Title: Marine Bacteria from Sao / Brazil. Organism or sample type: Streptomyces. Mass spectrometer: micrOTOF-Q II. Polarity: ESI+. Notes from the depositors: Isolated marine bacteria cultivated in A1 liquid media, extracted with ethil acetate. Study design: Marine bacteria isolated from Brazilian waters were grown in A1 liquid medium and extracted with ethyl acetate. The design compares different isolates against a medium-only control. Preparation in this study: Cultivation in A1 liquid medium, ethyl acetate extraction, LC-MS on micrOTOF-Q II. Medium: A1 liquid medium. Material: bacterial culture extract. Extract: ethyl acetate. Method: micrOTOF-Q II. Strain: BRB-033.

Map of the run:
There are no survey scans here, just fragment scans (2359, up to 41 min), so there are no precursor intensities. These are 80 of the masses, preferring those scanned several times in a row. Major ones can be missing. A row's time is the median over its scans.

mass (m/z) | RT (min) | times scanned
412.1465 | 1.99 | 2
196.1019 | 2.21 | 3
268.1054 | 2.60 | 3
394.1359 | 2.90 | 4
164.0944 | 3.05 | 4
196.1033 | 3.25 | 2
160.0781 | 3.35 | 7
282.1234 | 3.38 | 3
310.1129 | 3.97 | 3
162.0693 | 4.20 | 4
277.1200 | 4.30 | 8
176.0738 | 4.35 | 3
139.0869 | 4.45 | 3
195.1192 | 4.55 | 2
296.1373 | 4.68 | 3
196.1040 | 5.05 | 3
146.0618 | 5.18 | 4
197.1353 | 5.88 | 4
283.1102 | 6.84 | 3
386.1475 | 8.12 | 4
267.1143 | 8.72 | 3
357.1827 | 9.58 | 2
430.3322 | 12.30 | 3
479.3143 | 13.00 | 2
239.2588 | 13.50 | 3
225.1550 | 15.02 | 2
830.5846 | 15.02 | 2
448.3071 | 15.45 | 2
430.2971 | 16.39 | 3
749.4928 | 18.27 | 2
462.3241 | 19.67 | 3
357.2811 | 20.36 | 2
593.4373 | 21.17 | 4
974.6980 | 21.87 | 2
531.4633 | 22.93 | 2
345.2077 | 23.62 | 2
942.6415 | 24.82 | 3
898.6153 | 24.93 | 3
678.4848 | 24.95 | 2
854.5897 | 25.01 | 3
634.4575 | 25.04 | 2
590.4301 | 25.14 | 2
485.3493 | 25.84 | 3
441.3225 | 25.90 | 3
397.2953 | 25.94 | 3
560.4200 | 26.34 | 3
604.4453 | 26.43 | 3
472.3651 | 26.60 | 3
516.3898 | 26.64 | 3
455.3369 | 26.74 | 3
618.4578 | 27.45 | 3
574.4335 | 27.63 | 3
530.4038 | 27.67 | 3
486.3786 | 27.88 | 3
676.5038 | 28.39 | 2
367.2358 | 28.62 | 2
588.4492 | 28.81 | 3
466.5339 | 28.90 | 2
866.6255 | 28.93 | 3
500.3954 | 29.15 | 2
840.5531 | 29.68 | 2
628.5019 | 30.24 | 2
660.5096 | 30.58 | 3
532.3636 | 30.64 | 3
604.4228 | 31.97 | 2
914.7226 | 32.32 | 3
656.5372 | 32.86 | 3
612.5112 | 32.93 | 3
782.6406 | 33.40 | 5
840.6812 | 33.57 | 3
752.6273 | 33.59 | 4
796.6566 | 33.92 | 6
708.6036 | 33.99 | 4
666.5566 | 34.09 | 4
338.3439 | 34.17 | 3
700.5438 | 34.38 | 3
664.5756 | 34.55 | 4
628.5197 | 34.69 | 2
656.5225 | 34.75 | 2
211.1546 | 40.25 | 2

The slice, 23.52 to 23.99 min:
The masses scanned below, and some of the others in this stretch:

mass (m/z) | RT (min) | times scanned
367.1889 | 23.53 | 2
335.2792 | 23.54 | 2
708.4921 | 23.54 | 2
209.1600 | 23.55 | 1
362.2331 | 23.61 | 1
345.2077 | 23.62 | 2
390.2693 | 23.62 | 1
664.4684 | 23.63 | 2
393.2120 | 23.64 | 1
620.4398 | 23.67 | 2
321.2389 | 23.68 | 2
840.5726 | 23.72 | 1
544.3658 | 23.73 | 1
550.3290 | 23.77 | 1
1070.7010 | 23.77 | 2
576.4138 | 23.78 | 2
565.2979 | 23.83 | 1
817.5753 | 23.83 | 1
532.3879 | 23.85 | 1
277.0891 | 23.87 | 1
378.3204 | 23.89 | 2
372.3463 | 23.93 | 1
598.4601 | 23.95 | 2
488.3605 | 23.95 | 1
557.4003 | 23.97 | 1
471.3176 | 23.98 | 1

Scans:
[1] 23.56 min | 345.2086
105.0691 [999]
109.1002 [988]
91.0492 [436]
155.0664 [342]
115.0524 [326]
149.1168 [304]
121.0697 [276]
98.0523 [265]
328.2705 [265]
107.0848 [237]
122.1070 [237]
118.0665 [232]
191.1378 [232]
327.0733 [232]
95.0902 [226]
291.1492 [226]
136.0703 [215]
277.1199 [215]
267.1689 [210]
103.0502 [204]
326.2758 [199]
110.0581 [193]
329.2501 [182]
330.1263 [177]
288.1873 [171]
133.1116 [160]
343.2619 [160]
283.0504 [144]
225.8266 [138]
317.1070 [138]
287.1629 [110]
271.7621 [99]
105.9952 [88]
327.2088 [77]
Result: Tentative composition C21H29O4+.

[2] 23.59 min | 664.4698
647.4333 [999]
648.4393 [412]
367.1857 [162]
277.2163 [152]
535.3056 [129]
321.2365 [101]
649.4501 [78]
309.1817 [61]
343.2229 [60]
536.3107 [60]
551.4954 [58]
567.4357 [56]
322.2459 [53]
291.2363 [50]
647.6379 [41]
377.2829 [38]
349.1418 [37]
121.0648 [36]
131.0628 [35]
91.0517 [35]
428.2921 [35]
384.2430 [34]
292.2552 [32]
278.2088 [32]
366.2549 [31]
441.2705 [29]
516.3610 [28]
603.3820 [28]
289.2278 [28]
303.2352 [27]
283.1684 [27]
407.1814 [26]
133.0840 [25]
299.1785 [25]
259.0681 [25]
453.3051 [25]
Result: Ion C34H66NO11+, likely [M+NH4]+ of C34H62O11; structure open.
Candidates for C34H62O11 [M+NH4]+, with the chance of each:
- Oxtoxynol-10, CC(C)(C)CC(C)(C)c1ccc(OCCOCCOCCOCCOCCOCCOCCOCCOCCOCCO)cc1 (48%)
- CCCCCC(C)(C)c1ccc(OCCOCCOCCOCCOCCOCCOCCOCCOCCOCCO)cc1 (7%)
- CCCCCCCCc1ccc(OCCOCCOCCOCCOCCOCCOCCOCCOCCOCCO)cc1 (4%)
- CCCCCCCCc1ccccc1OCCOCCOCCOCCOCCOCCOCCOCCOCCOCCO (4%)
- something else (37%)
Peak formulas, by exact mass:
- 277.2163: C18H29O2+
- 309.1817: C21H25O2+
- 343.2229: C22H31O3+
- 535.3056: C26H47O11+
- 647.4333: C34H63O11+ loss of NH3

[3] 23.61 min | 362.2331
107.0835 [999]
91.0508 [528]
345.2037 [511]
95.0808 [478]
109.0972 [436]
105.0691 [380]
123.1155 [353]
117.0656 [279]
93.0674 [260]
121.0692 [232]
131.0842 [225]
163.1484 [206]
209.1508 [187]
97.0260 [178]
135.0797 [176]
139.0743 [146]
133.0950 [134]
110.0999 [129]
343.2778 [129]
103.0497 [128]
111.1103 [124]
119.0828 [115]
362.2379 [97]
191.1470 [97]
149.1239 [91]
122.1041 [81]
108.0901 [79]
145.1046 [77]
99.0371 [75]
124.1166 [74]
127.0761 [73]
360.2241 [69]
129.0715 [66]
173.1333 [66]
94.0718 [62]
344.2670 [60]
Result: Tentative composition C21H32NO4+.
Peak formulas, by exact mass:
- 105.0691: C8H9+
- 107.0835: C8H11+
- 123.1155: C9H15+
- 127.0761: C7H11O2+
- 131.0842: C10H11+
- 135.0797: C9H11O+
- 139.0743: C8H11O2+
- 163.1484: C12H19+
- 173.1333: C13H17+
- 209.1508: C13H21O2+
- 345.2037: C21H29O4+ loss of NH3

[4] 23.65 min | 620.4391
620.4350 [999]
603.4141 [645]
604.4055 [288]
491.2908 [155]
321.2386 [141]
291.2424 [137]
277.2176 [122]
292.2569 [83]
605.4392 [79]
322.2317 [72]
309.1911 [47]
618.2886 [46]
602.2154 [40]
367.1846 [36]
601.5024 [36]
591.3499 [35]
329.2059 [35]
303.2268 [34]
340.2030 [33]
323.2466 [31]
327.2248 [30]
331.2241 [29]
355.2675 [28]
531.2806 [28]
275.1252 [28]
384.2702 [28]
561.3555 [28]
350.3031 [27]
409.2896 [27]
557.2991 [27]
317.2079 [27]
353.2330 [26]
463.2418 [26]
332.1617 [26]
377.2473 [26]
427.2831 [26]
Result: Tentative composition C32H62NO10+. This scan alone may not settle the call.
Peak formulas, by exact mass:
- 275.1252: C16H19O4+
- 277.2176: C18H29O2+
- 309.1911: C14H29O7+
- 317.2079: C20H29O3+
- 321.2386: C20H33O3+
- 329.2059: C21H29O3+
- 331.2241: C21H31O3+
- 340.2030: C25H26N+
- 350.3031: C22H40NO2+
- 384.2702: C21H38NO5+
- 561.3555: C29H53O10+ loss of C3H9N
- 603.4141: C32H59O10+ loss of NH3
- 604.4055: C31H58NO10+ loss of CH4
- 620.4350: C32H62NO10+ (precursor)

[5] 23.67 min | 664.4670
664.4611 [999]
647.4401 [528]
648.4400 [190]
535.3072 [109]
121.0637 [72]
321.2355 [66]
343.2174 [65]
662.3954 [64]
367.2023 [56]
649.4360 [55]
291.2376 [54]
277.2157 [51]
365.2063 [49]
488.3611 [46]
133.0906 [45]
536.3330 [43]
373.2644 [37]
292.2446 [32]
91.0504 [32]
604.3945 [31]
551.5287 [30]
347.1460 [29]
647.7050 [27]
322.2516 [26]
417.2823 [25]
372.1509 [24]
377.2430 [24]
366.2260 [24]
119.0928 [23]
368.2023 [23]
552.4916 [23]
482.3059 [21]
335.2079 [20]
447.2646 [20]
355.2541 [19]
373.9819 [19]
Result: Ion C34H66NO11+, likely [M+NH4]+ of C34H62O11; structure open. This scan alone may not settle the call.
Candidates for C34H62O11 [M+NH4]+, with the chance of each:
- Oxtoxynol-10, CC(C)(C)CC(C)(C)c1ccc(OCCOCCOCCOCCOCCOCCOCCOCCOCCOCCO)cc1 (39%)
- CCCCCC(C)(C)c1ccc(OCCOCCOCCOCCOCCOCCOCCOCCOCCOCCO)cc1 (6%)
- CCCCCCCCc1ccc(OCCOCCOCCOCCOCCOCCOCCOCCOCCOCCO)cc1 (4%)
- CCCCCCCCc1ccccc1OCCOCCOCCOCCOCCOCCOCCOCCOCCOCCO (3%)
- something else (48%)
Peak formulas, by exact mass:
- 121.0637: C8H9O+
- 277.2157: C18H29O2+
- 292.2446: C15H34NO4+
- 322.2516: C23H32N+
- 347.1460: C19H23O6+
- 365.2063: C24H29O3+
- 372.1509: C13H26NO11+
- 417.2823: C22H41O7+
- 488.3611: C26H50NO7+
- 535.3072: C26H47O11+
- 647.4401: C34H63O11+ loss of NH3
- 664.4611: C34H66NO11+ (precursor)

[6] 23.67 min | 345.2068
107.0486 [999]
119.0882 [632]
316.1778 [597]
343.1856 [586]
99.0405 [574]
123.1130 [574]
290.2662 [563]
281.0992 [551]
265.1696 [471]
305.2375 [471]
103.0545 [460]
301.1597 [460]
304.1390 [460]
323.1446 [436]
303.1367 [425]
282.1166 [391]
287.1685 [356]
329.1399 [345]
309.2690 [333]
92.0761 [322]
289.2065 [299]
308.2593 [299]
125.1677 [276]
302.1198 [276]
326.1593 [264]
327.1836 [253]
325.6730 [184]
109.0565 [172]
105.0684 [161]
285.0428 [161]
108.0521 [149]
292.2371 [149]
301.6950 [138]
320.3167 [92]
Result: Tentative composition C21H29O4+. Much of the strong signal is not assigned to this ion.

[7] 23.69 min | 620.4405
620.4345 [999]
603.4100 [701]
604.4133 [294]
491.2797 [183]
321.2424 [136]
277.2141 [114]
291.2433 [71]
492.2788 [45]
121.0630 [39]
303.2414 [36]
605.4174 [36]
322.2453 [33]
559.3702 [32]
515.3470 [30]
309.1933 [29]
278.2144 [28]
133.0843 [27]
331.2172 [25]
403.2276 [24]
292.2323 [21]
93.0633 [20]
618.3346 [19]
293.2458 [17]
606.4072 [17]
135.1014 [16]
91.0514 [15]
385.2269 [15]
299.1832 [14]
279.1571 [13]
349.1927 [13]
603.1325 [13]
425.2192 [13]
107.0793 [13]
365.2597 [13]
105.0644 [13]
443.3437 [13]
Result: Tentatively Igepal CA, CC(C)(C)CC(C)(C)c1ccc(OCCOCCOCCOCCOCCOCCOCCOCCOCCO)cc1 (C32H58O10, [M+NH4]+).
Candidates for C32H58O10 [M+NH4]+, with the chance of each:
- Igepal CA, CC(C)(C)CC(C)(C)c1ccc(OCCOCCOCCOCCOCCOCCOCCOCCOCCO)cc1 (50%)
- something else (50%)
Peak formulas, by exact mass:
- 121.0630: C8H9O+
- 277.2141: C18H29O2+
- 321.2424: C20H33O3+
- 491.2797: C24H43O10+
- 492.2788: C23H42NO10+
- 603.4100: C32H59O10+ loss of NH3
- 620.4345: C32H62NO10+ (precursor)

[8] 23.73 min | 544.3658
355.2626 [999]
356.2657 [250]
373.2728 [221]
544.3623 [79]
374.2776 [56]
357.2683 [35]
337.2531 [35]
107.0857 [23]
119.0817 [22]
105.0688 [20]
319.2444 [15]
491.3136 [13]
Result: Ion C32H50NO6+, likely [M+NH4]+ of C32H46O6; structure open. Likely class: Steroids and steroid derivatives.
Peak formulas, by exact mass:
- 355.2626: C24H35O2+
- 373.2728: C24H37O3+
- 544.3623: C32H50NO6+ (precursor)

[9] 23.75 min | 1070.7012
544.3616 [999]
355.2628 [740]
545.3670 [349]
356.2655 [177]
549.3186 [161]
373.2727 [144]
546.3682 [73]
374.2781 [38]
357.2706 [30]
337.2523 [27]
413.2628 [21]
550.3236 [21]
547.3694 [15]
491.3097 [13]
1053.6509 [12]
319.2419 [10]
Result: Appears at about the same time as scan 8, and the two masses fit one molecule, C32H46O6, as [M+NH4]+ there and [2M+NH4]+ here. The ion is then C64H96NO12+.

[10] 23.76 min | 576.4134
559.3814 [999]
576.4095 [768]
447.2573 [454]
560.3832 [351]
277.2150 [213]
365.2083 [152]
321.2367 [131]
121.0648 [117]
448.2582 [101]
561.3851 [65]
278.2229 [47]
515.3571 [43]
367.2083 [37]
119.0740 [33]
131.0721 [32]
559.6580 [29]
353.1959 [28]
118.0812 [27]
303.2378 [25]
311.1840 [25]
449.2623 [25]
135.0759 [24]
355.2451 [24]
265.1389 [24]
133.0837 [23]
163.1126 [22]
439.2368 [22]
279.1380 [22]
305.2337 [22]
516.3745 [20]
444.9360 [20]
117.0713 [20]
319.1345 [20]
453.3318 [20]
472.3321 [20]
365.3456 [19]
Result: Tentatively Anapoe-X-114, CC(C)(C)CC(C)(C)c1ccc(OCCOCCOCCOCCOCCOCCOCCOCCO)cc1 (C30H54O9, [M+NH4]+).
Candidates for C30H54O9 [M+NH4]+, with the chance of each:
- Anapoe-X-114, CC(C)(C)CC(C)(C)c1ccc(OCCOCCOCCOCCOCCOCCOCCOCCO)cc1 (61%)
- something else (39%)
Peak formulas, by exact mass:
- 121.0648: C8H9O+
- 277.2150: C18H29O2+
- 447.2573: C22H39O9+
- 515.3571: C28H51O8+ loss of C2H7NO
- 559.3814: C30H55O9+ loss of NH3
- 576.4095: C30H58NO9+ (precursor)

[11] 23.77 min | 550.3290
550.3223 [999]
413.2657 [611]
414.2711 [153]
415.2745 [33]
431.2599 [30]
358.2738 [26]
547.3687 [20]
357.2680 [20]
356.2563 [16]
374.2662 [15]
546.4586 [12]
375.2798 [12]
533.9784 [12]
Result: Candidate ion formulas, none certain: C30H49NO6P+ 0.12. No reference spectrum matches.

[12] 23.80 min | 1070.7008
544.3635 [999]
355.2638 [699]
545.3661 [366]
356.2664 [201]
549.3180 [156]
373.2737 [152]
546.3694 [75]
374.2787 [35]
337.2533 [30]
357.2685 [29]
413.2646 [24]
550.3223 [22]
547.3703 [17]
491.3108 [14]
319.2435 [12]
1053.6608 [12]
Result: Comes out with scan 8, and together they fit one molecule, C32H46O6, as [M+NH4]+ there and [2M+NH4]+ here. That would make the ion C64H96NO12+.

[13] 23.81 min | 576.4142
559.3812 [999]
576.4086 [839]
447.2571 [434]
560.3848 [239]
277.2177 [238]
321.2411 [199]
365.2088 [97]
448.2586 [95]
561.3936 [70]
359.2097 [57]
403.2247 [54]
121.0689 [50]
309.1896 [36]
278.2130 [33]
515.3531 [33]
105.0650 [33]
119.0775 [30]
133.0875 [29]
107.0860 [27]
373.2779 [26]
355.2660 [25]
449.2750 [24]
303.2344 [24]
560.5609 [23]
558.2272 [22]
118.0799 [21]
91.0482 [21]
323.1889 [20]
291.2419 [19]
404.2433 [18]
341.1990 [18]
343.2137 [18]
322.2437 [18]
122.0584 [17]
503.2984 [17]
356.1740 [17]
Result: Tentatively Anapoe-X-114, CC(C)(C)CC(C)(C)c1ccc(OCCOCCOCCOCCOCCOCCOCCOCCO)cc1 (C30H54O9, [M+NH4]+).
Candidates for C30H54O9 [M+NH4]+, with the chance of each:
- Anapoe-X-114, CC(C)(C)CC(C)(C)c1ccc(OCCOCCOCCOCCOCCOCCOCCOCCO)cc1 (61%)
- something else (39%)
Peak formulas, by exact mass:
- 277.2177: C18H29O2+
- 447.2571: C22H39O9+
- 559.3812: C30H55O9+ loss of NH3
- 576.4086: C30H58NO9+ (precursor)

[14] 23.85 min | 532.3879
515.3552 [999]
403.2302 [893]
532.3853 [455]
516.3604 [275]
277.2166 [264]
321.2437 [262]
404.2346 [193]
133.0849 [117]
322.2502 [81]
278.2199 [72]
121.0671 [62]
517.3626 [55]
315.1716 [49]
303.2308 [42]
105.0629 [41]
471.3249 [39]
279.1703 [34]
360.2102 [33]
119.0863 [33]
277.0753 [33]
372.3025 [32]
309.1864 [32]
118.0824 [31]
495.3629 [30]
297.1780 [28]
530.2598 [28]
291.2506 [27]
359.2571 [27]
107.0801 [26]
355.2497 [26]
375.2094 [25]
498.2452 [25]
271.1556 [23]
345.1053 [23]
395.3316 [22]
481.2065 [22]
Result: Tentatively CC(C)(C)CC(C)(C)c1ccc(OCCOCCOCCOCCOCCOCCOCCO)cc1 (C28H50O8, [M+NH4]+). Likely class: Benzene and substituted derivatives.
Candidates for C28H50O8 [M+NH4]+, with the chance of each:
- CC(C)(C)CC(C)(C)c1ccc(OCCOCCOCCOCCOCCOCCOCCO)cc1 (62%)
- CCCCCC(C)(C)c1ccc(OCCOCCOCCOCCOCCOCCOCCO)cc1 (3%)
- something else (35%)
Peak formulas, by exact mass:
- 277.2166: C18H29O2+
- 403.2302: C20H35O8+
- 515.3552: C28H51O8+ loss of NH3
- 532.3853: C28H54NO8+ (precursor)

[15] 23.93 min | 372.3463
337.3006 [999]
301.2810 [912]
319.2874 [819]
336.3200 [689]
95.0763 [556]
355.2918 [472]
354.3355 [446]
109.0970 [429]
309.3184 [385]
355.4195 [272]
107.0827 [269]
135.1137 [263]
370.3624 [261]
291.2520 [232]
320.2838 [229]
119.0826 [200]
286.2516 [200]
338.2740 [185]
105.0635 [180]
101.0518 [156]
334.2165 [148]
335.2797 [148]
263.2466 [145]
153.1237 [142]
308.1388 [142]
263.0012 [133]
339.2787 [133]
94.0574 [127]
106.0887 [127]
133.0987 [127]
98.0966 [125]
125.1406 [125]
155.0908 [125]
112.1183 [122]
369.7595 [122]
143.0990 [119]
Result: Mass differences fit 2 H2O to 336.3200. Fragments with one fitting formula: 105.0635 C3H9N2O2+, 98.0966 C6H12N+. No formula scored well. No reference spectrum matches.

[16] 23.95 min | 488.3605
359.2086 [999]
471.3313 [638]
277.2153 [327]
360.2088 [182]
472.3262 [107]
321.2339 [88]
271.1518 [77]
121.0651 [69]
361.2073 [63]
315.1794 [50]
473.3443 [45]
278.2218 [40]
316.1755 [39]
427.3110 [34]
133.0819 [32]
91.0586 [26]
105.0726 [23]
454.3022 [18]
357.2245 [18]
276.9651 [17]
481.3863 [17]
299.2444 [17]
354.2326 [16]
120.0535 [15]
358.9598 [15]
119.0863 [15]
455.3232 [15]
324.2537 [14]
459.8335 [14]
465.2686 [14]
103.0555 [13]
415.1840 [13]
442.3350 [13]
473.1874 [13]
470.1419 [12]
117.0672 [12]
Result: [M+NH4]+ of C26H46O7, probably CC(C)(C)CC(C)(C)c1ccc(OCCOCCOCCOCCOCCOCCO)cc1. Likely class: Benzene and substituted derivatives.
Candidates for C26H46O7 [M+NH4]+, with the chance of each:
- CC(C)(C)CC(C)(C)c1ccc(OCCOCCOCCOCCOCCOCCO)cc1 (73%)
- something else (27%)
Peak formulas, by exact mass:
- 121.0651: C8H9O+
- 271.1518: C14H23O5+
- 315.1794: C16H27O6+
- 359.2086: C18H31O7+
- 471.3313: C26H47O7+ loss of NH3
- 472.3262: C25H46NO7+ loss of CH4

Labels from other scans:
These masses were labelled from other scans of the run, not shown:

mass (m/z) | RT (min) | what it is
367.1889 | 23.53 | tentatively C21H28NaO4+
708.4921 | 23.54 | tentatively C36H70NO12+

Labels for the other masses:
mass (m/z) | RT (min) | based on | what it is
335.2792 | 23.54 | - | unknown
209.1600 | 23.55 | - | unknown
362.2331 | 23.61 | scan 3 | tentatively C21H32NO4+
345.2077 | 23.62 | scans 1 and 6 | tentatively C21H29O4+
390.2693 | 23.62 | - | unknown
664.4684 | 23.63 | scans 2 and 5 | probably C34H62O11 [M+NH4]+
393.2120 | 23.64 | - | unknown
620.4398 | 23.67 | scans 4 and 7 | tentatively Igepal CA, C32H58O10 [M+NH4]+, usually a lab contaminant
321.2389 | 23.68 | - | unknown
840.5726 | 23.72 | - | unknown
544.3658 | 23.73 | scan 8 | probably C32H46O6 [M+NH4]+
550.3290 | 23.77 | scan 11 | unknown
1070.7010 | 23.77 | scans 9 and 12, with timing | probably [2M+NH4]+ of the molecule that gives 544.3658 (C32H46O6)
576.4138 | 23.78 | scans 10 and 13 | tentatively Anapoe-X-114, C30H54O9 [M+NH4]+, usually a lab contaminant
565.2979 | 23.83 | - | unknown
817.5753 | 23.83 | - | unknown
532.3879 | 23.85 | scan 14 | tentatively CC(C)(C)CC(C)(C)c1ccc(OCCOCCOCCOCCOCCOCCOCCO)cc1, C28H50O8 [M+NH4]+, usually a lab contaminant
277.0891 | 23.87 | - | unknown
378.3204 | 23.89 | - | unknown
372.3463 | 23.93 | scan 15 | unknown
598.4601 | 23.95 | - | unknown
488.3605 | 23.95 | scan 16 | likely CC(C)(C)CC(C)(C)c1ccc(OCCOCCOCCOCCOCCOCCO)cc1, C26H46O7 [M+NH4]+, usually a lab contaminant
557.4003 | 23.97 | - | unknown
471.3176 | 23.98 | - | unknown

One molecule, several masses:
- At 23.73 min, 2 masses probably come from one molecule, C32H46O6: 544.3658 [M+NH4]+ and 1070.7010 [2M+NH4]+.